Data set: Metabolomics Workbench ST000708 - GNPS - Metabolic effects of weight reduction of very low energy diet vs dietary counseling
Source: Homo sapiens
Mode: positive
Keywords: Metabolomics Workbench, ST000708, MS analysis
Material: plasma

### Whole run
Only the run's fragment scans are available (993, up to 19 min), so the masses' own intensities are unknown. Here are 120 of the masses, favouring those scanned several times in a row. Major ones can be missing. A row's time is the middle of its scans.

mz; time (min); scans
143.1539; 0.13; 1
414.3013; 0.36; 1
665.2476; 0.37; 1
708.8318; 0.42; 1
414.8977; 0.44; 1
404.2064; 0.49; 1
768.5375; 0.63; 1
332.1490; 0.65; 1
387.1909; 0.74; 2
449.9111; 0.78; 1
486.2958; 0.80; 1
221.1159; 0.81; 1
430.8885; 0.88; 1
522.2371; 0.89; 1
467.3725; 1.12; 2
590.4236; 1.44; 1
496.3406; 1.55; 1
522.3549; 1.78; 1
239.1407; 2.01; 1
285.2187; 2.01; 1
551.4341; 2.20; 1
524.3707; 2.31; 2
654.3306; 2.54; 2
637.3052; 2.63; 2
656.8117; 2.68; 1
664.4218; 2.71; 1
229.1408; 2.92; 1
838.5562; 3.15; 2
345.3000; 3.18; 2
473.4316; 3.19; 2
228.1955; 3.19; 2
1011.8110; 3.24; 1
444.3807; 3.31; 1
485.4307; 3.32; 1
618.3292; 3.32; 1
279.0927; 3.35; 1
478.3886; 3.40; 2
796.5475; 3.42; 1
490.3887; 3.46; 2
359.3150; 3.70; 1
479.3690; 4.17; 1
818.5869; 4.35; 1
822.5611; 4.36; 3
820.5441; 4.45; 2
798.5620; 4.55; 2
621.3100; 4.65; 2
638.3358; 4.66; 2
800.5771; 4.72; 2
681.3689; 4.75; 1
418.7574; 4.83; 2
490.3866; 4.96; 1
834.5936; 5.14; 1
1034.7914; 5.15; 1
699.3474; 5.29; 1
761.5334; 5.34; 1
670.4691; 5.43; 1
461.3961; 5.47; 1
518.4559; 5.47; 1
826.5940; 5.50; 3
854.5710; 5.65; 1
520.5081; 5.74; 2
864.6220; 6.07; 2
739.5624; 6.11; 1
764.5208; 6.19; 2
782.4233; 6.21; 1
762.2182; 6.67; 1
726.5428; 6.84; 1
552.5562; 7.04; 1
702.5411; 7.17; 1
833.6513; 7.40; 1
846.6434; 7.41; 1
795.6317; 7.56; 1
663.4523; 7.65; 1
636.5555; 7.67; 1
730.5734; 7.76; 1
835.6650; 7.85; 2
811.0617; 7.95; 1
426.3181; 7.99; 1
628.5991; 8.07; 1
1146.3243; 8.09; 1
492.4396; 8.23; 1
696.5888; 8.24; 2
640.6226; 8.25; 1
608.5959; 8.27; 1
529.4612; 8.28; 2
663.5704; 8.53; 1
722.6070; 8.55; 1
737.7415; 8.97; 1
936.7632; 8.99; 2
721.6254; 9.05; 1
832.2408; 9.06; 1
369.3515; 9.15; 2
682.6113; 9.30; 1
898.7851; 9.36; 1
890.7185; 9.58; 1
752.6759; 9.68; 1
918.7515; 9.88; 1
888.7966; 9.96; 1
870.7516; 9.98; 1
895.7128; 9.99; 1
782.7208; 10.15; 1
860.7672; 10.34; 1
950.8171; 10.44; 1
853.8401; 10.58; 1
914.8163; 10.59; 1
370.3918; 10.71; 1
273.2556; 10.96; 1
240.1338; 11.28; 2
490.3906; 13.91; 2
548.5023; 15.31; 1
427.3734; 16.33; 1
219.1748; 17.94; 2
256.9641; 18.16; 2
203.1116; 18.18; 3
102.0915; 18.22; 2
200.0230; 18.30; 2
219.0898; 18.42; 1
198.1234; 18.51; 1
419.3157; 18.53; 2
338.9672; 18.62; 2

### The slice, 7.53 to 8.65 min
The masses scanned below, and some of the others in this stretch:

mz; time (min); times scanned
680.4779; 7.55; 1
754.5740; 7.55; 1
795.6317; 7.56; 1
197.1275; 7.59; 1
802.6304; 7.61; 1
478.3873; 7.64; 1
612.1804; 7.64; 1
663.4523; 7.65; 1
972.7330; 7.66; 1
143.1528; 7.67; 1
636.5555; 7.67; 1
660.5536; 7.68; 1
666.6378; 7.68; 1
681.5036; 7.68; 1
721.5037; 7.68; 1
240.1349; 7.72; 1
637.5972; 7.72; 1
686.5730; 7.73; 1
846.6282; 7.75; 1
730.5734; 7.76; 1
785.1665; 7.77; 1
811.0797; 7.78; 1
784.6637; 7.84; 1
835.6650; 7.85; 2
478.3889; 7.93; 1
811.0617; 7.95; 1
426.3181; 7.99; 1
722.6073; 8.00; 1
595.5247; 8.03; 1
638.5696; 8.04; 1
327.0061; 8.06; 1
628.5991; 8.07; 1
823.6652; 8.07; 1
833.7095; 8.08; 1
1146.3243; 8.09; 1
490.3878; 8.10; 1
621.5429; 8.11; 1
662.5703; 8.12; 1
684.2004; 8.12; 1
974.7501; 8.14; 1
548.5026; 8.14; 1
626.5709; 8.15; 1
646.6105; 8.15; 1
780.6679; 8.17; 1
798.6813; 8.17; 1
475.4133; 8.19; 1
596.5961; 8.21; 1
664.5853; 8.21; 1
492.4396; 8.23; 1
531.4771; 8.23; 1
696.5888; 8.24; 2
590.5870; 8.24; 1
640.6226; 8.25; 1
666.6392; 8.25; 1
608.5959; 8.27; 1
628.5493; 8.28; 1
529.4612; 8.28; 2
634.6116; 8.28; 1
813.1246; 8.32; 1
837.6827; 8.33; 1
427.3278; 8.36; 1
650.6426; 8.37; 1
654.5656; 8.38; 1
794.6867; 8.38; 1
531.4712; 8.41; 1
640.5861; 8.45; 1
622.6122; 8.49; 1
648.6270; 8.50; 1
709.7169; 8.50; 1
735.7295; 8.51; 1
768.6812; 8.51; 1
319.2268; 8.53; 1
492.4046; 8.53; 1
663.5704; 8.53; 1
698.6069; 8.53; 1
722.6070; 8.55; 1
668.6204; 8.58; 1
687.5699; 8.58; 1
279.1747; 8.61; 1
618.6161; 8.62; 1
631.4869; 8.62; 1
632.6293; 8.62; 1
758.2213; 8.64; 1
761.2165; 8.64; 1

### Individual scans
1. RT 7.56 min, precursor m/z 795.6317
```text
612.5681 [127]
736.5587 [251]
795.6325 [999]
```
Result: Ion C44H89N2NaO6P+, likely [M+Na]+ of C44H89N2O6P; structure open. (p = 0.95). Class: Sphingolipids.
Annotated peaks: 736.5587: C41H80NNaO6P+ (loss of C3H9N) | 795.6325: precursor

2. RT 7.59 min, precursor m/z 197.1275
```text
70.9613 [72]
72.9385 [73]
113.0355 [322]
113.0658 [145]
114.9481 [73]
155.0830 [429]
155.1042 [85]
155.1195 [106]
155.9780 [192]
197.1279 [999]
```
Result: Ion formula probably C10H17N2O2+. This scan alone may not settle the call.

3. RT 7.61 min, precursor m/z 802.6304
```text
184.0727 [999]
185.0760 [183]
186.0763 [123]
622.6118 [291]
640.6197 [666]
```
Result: Lipid: PC 37:1 (C45H88NO8P, [M+H]+).
Annotated peaks: 184.0727: C5H15NO4P+ | 622.6118: C40H80NO3+ | 640.6197: C40H82NO4+

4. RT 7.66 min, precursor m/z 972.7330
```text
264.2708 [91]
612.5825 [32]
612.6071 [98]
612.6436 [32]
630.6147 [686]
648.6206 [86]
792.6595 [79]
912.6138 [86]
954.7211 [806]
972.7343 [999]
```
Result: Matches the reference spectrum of Hex2Cer 42:2;O2: C54H101NO13, ion [M+H]+.
Annotated peaks: 612.6071: C42H78NO+ | 630.6147: C42H80NO2+ | 954.7211: C54H100NO12+ (loss of H2O) | 972.7343: precursor

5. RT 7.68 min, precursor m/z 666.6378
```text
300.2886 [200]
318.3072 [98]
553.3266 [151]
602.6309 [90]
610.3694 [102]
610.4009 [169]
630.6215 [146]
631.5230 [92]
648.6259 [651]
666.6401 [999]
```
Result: Ion C42H84NO4+, likely [M+H]+ of C42H83NO4; structure open.

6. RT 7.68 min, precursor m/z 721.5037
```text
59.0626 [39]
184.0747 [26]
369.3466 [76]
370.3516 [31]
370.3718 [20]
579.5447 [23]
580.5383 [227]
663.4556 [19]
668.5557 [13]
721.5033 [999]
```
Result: Ion formula probably C44H70N2O4P+. This ion alone may not settle the call.

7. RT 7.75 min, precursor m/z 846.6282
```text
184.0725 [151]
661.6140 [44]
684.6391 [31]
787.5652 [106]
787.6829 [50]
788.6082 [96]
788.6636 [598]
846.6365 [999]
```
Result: Ion formula probably C48H90NNaO7P+. This scan alone may not settle the call.

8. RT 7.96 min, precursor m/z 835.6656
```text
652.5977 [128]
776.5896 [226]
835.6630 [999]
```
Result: Lipid SM 42:2;O2 (C47H93N2O6P, [M+Na]+); chains and positions are not fixed. (p = 0.95).
Annotated peaks: 776.5896: C44H84NNaO6P+ (loss of C3H9N) | 835.6630: precursor

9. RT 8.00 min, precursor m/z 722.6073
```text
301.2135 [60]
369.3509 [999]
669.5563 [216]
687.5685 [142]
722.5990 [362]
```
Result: Lipid CE 20:4;O2 (C47H76O4, [M+NH4]+); chains and positions are not fixed. (p = 0.91).
Annotated peaks: 369.3509: C27H45+ | 669.5563: C47H73O2+ (loss of 2 H2O + NH3) | 687.5685: C47H75O3+ (loss of H2O + NH3) | 722.5990: precursor

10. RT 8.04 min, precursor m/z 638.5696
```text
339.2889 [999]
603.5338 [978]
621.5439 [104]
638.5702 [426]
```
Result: Ion C39H76NO5+, likely [M+NH4]+ of C39H72O5; structure open. (p = 1.00). Class: Glycerolipids.
Annotated peaks: 339.2889: C21H39O3+ | 603.5338: C39H71O4+ (loss of H2O + NH3) | 621.5439: C39H73O5+ (loss of NH3) | 638.5702: precursor

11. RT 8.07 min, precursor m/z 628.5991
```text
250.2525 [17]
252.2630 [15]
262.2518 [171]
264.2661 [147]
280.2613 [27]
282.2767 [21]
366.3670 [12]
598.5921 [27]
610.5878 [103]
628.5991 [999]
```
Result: Lipid: Cer 42:3;O2 (C42H79NO3, [M+H-H2O]+).
Annotated peaks: 250.2525: C17H32N+ | 262.2518: C18H32N+ | 280.2613: C18H34NO+ | 598.5921: C41H76NO+ (loss of CH2O) | 610.5878: C42H76NO+ (loss of H2O) | 628.5991: precursor

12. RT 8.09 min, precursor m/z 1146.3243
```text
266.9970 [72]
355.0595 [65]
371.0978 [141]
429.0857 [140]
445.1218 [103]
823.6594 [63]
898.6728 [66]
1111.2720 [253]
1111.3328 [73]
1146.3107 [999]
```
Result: Reads as siloxane background ion. This scan alone may not settle the call. (p = 0.93)

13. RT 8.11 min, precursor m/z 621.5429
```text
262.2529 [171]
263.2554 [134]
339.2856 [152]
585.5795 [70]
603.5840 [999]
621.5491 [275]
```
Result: Comes out with scan 10, and together they fit one molecule, C39H72O5, as [M+NH4]+ there and [M+H]+ here. So this ion is probably C39H73O5+.

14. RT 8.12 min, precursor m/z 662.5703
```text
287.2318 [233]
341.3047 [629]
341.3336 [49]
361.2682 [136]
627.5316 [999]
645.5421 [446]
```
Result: Ion formula probably C41H76NO5+.
Annotated peaks: 341.3047: C21H41O3+ | 627.5316: C41H71O4+ (loss of H2O + NH3) | 645.5421: C41H73O5+ (loss of NH3)

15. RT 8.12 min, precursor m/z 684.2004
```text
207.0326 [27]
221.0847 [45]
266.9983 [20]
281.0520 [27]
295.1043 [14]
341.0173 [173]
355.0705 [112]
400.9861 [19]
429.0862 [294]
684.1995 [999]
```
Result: Reads as siloxane background ion. (p = 0.95)

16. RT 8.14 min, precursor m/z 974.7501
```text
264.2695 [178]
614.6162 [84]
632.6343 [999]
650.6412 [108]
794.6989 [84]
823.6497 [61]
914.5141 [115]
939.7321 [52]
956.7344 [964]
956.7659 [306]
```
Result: Ion C54H104NO13+, likely [M+H]+ of C54H103NO13; structure open. (p = 0.97).
Annotated peaks: 632.6343: C42H82NO2+ | 650.6412: C42H84NO3+ | 794.6989: C52H92NO4+ | 823.6497: C45H91O12+ | 956.7344: C54H102NO12+ (loss of H2O)

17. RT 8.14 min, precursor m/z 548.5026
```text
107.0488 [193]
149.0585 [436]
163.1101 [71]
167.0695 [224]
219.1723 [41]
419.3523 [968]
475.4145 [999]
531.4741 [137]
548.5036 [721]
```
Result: [M+NH4]+ of C35H62O3; probably Irganox 1076, CCCCCCCCCCCCCCCCCCOC(=O)CCc1cc(C(C)(C)C)c(O)c(C(C)(C)C)c1 or a near isomer. (p = 0.87). Class: Fatty Acyls.
Annotated peaks: 107.0488: C7H7O+ | 149.0585: C9H9O2+ | 167.0695: C9H11O3+ | 419.3523: C27H47O3+ | 475.4145: C31H55O3+ (loss of C4H11N) | 531.4741: C35H63O3+ (loss of NH3) | 548.5036: precursor
Candidates for C35H62O3 [M+NH4]+, with the chance of each: Irganox 1076, CCCCCCCCCCCCCCCCCCOC(=O)CCc1cc(C(C)(C)C)c(O)c(C(C)(C)C)c1 (39%) | octadecyl 3-(2,3-ditert-butyl-4-hydroxyphenyl)propanoate, CCCCCCCCCCCCCCCCCCOC(=O)CCc1ccc(O)c(C(C)(C)C)c1C(C)(C)C (3%) | other (58%)

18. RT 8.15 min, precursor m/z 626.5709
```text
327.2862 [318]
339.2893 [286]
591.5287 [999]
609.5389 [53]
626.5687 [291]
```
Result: [M+NH4]+ of DG 17:0_18:1, C38H72O5 (rule-based lipid annotation).
Annotated peaks: 339.2893: C21H39O3+ | 626.5687: precursor

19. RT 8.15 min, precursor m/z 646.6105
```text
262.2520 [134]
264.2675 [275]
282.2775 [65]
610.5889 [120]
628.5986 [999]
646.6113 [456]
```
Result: Ion formula C42H80NO3+; adduct and structure open. (p = 0.99). Class: Sphingolipids.
Annotated peaks: 262.2520: C18H32N+ | 264.2675: C18H34N+ | 282.2775: C18H36NO+ | 610.5889: C42H76NO+ (loss of 2 H2O) | 628.5986: C42H78NO2+ (loss of H2O) | 646.6113: precursor

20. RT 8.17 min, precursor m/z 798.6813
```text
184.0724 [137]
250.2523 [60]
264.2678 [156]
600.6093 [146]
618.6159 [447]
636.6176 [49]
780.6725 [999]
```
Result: Ion C47H92NO8+, likely [M+H]+ of C47H91NO8; structure open. (p = 0.99). Class: Sphingolipids.
Annotated peaks: 250.2523: C17H32N+ | 264.2678: C18H34N+ | 600.6093: C41H78NO+ | 618.6159: C41H80NO2+ | 780.6725: C47H90NO7+ (loss of H2O)

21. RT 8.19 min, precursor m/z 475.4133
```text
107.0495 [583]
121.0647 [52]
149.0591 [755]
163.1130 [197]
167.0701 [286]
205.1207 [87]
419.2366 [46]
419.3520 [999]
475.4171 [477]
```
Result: [M+H]+ of C31H54O3; a weak lead is octadecyl 3-(3-tert-butyl-4-hydroxyphenyl)propanoate, CCCCCCCCCCCCCCCCCCOC(=O)CCc1ccc(O)c(C(C)(C)C)c1 or something close to it. (p = 0.58). Class: Fatty Acyls.
Annotated peaks: 107.0495: C7H7O+ | 121.0647: C8H9O+ | 149.0591: C9H9O2+ | 167.0701: C9H11O3+ | 205.1207: C13H17O2+ | 419.3520: C27H47O3+ (loss of C4H8) | 475.4171: precursor

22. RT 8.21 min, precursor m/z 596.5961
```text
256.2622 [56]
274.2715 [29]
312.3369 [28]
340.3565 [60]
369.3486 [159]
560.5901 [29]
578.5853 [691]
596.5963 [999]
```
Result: Probably Cer 38:0;O2, C38H77NO3, as [M+H]+. (p = 0.71).
Annotated peaks: 256.2622: C16H34NO+ | 340.3565: C22H46NO+ | 578.5853: C38H76NO2+ (loss of H2O) | 596.5963: precursor

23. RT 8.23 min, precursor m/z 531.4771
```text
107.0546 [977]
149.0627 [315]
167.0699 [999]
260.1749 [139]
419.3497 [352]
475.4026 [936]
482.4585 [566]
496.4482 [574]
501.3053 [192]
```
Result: Ion formula probably C35H63O3+. This scan alone may not settle the call.

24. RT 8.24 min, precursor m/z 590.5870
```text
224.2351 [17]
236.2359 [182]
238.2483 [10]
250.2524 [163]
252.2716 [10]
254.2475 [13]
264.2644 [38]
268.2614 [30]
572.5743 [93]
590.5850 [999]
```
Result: Ion formula C39H76NO2+; adduct and structure open. (p = 0.99).
Annotated peaks: 236.2359: C16H30N+ | 250.2524: C17H32N+ | 254.2475: C16H32NO+ | 268.2614: C17H34NO+ | 572.5743: C39H74NO+ (loss of H2O) | 590.5850: precursor

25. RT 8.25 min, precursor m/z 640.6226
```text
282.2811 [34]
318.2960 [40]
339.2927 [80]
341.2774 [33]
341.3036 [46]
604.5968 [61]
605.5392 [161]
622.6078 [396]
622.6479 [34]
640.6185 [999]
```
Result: Ion formula C40H82NO4+; adduct and structure open. This scan alone may not settle the call.

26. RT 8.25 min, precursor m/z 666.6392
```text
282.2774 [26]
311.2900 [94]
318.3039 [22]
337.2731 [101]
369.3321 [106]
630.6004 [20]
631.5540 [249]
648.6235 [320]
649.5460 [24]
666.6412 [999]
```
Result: Ion formula C42H84NO4+; adduct and structure open. This scan alone may not settle the call.

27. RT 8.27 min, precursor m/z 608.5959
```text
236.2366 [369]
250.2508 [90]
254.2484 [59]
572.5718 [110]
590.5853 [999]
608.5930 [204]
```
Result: Tentatively the lipid Cer 39:1;O2 (C39H77NO3, [M+H]+). (p = 0.62).
Annotated peaks: 236.2366: C16H30N+ | 254.2484: C16H32NO+ | 590.5853: C39H76NO2+ (loss of H2O) | 608.5930: precursor

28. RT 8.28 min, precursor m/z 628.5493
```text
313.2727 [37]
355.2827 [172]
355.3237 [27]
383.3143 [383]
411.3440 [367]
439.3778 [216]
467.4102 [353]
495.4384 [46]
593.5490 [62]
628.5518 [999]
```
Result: triacylglycerol; TG 34:0; C37H70O6; [M+NH4]+.
Annotated peaks: 313.2727: C19H37O3+ | 355.2827: C21H39O4+ | 383.3143: C23H43O4+ | 411.3440: C25H47O4+ | 439.3778: C27H51O4+ | 467.4102: C29H55O4+ | 495.4384: C31H59O4+ | 628.5518: precursor

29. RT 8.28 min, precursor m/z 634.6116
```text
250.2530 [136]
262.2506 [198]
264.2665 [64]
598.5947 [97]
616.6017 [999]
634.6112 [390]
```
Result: Ion C41H80NO3+, likely [M+H]+ of C41H79NO3; structure open. This scan alone may not settle the call. (p = 0.91).
Annotated peaks: 250.2530: C17H32N+ | 264.2665: C18H34N+ | 616.6017: C41H78NO2+ (loss of H2O) | 634.6112: precursor

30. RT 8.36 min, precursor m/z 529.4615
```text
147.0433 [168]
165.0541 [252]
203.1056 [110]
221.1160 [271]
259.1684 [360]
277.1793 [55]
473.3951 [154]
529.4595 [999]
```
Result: [M+H]+ of C35H60O3; a weak lead is CCCCCCCCCCCCCCCCCCOC(=O)C=Cc1cc(C(C)(C)C)c(O)c(C(C)(C)C)c1 or something close to it. (p = 0.69).
Annotated peaks: 147.0433: C9H7O2+ | 165.0541: C9H9O3+ | 203.1056: C13H15O2+ | 221.1160: C13H17O3+ | 259.1684: C17H23O2+ | 277.1793: C17H25O3+ | 473.3951: C31H53O3+ (loss of C4H8) | 529.4595: precursor

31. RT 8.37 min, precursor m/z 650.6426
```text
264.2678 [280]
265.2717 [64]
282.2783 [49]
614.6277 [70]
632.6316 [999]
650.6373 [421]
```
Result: Ion C42H84NO3+, likely [M+H]+ of C42H83NO3; structure open. (p = 0.98).
Annotated peaks: 264.2678: C18H34N+ | 282.2783: C18H36NO+ | 632.6316: C42H82NO2+ (loss of H2O) | 650.6373: precursor

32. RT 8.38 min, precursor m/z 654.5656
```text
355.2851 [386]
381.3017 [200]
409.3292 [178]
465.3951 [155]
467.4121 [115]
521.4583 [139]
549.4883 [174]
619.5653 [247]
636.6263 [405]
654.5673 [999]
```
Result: Ion formula C39H76NO6+; adduct and structure open. This scan alone may not settle the call.

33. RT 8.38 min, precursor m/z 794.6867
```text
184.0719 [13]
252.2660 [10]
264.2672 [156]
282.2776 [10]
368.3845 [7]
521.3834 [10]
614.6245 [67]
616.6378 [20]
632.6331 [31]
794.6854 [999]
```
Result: Ion C48H92NO7+, likely [M+H-H2O]+ of C48H93NO8; structure open. (p = 0.99). Class: Sphingolipids.
Annotated peaks: 264.2672: C18H34N+ | 282.2776: C18H36NO+ | 614.6245: C42H80NO+ | 616.6378: C42H82NO+ | 632.6331: C42H82NO2+ | 794.6854: precursor

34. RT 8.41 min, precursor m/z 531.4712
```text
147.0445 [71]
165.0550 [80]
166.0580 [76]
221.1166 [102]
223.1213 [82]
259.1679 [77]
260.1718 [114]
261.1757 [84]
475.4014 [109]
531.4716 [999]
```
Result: Formula candidates: C30H63N2O5+, score 0.11.

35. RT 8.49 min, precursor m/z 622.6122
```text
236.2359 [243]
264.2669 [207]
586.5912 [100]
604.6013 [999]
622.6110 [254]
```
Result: Tentatively the lipid Cer 40:1;O2 (C40H79NO3, [M+H]+). (p = 0.56).
Annotated peaks: 236.2359: C16H30N+ | 264.2669: C18H34N+ | 586.5912: C40H76NO+ (loss of 2 H2O) | 604.6013: C40H78NO2+ (loss of H2O) | 622.6110: precursor

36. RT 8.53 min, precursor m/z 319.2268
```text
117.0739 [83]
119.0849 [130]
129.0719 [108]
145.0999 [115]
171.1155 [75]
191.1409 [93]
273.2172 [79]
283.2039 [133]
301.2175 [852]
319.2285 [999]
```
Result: Fragments with one fitting formula: 171.1155 C13H15+, 119.0849 C9H11+.

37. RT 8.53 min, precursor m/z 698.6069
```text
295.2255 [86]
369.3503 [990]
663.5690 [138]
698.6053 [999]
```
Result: Ion C45H80NO4+, likely [M+NH4]+ of C45H76O4; structure open. (p = 0.99). Class: Steroids and steroid derivatives.
Annotated peaks: 295.2255: C18H31O3+ | 369.3503: C27H45+ | 663.5690: C45H75O3+ (loss of H2O + NH3) | 698.6053: precursor

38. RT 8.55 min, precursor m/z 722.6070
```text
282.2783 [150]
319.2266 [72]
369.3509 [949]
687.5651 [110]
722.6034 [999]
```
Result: Lipid CE 20:4;O2 (C47H76O4, [M+NH4]+); chains and positions are not fixed. (p = 0.92).
Annotated peaks: 282.2783: C18H36NO+ | 319.2266: C20H31O3+ | 369.3509: C27H45+ | 722.6034: precursor

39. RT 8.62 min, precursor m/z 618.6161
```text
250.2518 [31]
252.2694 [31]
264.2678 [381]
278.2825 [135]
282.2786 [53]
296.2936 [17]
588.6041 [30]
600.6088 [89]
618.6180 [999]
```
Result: Lipid: Cer 41:1;O2 (C41H81NO3, [M+H-H2O]+).
Annotated peaks: 250.2518: C17H32N+ | 264.2678: C18H34N+ | 278.2825: C19H36N+ | 282.2786: C18H36NO+ | 296.2936: C19H38NO+ | 588.6041: C40H78NO+ (loss of CH2O) | 600.6088: C41H78NO+ (loss of H2O) | 618.6180: precursor

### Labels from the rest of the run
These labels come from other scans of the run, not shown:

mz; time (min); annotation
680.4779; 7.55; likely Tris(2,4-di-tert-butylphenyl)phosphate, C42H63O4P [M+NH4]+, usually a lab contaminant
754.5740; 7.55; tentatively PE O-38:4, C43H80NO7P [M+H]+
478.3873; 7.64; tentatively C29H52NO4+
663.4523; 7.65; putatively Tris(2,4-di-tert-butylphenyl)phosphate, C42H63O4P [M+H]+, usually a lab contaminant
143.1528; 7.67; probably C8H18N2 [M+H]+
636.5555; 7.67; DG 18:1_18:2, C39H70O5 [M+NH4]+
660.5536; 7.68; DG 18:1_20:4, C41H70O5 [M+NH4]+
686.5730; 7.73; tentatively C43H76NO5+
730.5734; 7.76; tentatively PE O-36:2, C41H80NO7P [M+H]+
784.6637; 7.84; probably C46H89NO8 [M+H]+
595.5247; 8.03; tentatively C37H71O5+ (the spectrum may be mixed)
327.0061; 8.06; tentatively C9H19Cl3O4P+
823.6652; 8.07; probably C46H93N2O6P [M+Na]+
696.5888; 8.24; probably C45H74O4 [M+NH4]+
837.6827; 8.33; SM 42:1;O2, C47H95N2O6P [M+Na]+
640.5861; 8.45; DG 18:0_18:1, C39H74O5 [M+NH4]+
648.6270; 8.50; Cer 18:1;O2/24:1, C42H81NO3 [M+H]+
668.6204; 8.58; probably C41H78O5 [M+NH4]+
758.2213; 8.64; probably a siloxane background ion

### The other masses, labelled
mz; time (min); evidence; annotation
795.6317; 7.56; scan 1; probably C44H89N2O6P [M+Na]+
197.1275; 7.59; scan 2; tentatively C10H17N2O2+
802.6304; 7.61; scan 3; PC 37:1, C45H88NO8P [M+H]+
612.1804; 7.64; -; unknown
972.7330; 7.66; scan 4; putatively Hex2Cer 42:2;O2, C54H101NO13 [M+H]+
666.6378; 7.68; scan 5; probably C42H83NO4 [M+H]+
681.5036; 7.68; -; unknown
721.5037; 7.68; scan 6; tentatively C44H70N2O4P+
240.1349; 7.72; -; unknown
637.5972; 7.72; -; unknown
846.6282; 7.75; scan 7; tentatively C48H90NNaO7P+
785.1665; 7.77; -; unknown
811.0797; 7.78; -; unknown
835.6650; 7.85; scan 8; SM 42:2;O2, C47H93N2O6P [M+Na]+
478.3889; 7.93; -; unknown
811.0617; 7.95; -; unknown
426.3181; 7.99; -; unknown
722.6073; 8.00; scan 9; CE 20:4;O2, C47H76O4 [M+NH4]+
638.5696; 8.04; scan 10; probably C39H72O5 [M+NH4]+
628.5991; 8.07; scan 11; Cer 42:3;O2, C42H79NO3 [M+H-H2O]+
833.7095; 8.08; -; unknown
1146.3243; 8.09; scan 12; probably a siloxane background ion
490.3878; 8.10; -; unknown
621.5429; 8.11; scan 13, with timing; probably [M+H]+ of the molecule that gives 638.5696 (C39H72O5)
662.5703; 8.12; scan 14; tentatively C41H76NO5+
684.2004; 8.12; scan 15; probably a siloxane background ion
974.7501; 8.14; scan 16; probably C54H103NO13 [M+H]+
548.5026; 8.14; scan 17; likely Irganox 1076 or an isomer, C35H62O3 [M+NH4]+, usually a lab contaminant
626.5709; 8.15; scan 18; DG 17:0_18:1, C38H72O5 [M+NH4]+
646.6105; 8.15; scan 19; C42H80NO3+
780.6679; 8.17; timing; probably [M+H-H2O]+ of the molecule that gives 798.6813 (C47H91NO8)
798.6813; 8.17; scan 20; probably C47H91NO8 [M+H]+
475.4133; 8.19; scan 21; tentatively octadecyl 3-(3-tert-butyl-4-hydroxyphenyl)propanoate or an isomer, C31H54O3 [M+H]+, usually a lab contaminant
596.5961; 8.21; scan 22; likely Cer 38:0;O2, C38H77NO3 [M+H]+
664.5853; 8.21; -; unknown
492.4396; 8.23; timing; probably [M+NH4]+ of the molecule that gives 475.4133 (C31H54O3), usually a lab contaminant
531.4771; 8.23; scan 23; tentatively C35H63O3+
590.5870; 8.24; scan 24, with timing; probably [M+H-H2O]+ of the molecule that gives 608.5959 (tentatively Cer 39:1;O2)
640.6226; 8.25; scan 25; probably C40H82NO4+
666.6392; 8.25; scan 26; probably C42H84NO4+
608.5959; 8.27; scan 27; tentatively Cer 39:1;O2, C39H77NO3 [M+H]+
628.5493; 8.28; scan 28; TG 34:0, C37H70O6 [M+NH4]+
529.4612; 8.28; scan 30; tentatively CCCCCCCCCCCCCCCCCCOC(=O)C=Cc1cc(C(C)(C)C)c(O)c(C(C)(C)C)c1 or an isomer, C35H60O3 [M+H]+, usually a lab contaminant
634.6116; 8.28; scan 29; probably C41H79NO3 [M+H]+
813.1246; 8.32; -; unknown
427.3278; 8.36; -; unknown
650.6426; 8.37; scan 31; probably C42H83NO3 [M+H]+
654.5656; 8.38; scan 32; probably C39H76NO6+
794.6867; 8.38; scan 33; probably C48H93NO8 [M+H-H2O]+
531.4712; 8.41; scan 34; unknown
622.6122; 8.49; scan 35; tentatively Cer 40:1;O2, C40H79NO3 [M+H]+
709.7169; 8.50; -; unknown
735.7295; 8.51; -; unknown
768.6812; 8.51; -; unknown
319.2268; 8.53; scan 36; unknown
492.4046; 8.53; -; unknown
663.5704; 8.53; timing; probably [M+H-H2O]+ of the molecule that gives 698.6069 (C45H76O4)
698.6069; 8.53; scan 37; probably C45H76O4 [M+NH4]+
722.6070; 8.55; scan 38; CE 20:4;O2, C47H76O4 [M+NH4]+
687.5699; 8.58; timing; probably [M+H-H2O]+ of the molecule that gives 722.6070 (CE 20:4;O2)
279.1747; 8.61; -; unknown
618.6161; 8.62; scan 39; Cer 41:1;O2, C41H81NO3 [M+H-H2O]+
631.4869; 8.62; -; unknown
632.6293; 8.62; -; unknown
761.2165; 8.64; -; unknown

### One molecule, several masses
- At 8.04 min, 2 masses probably come from one molecule, C39H72O5: 638.5696 [M+NH4]+ and 621.5429 [M+H]+.
- At 8.17 min, 2 masses probably come from one molecule, C47H91NO8: 798.6813 [M+H]+ and 780.6679 [M+H-H2O]+.
- At 8.19 min, 2 masses probably come from one molecule, tentatively octadecyl 3-(3-tert-butyl-4-hydroxyphenyl)propanoate or an isomer (C31H54O3), usually a lab contaminant: 475.4133 [M+H]+ and 492.4396 [M+NH4]+.
- At 8.27 min, 2 masses probably come from one molecule, tentatively Cer 39:1;O2 (C39H77NO3): 608.5959 [M+H]+ and 590.5870 [M+H-H2O]+.
- At 8.53 min, 2 masses probably come from one molecule, C45H76O4: 698.6069 [M+NH4]+ and 663.5704 [M+H-H2O]+.
- At 8.55 min, 2 masses probably come from one molecule, CE 20:4;O2 (C47H76O4): 722.6070 [M+NH4]+ and 687.5699 [M+H-H2O]+.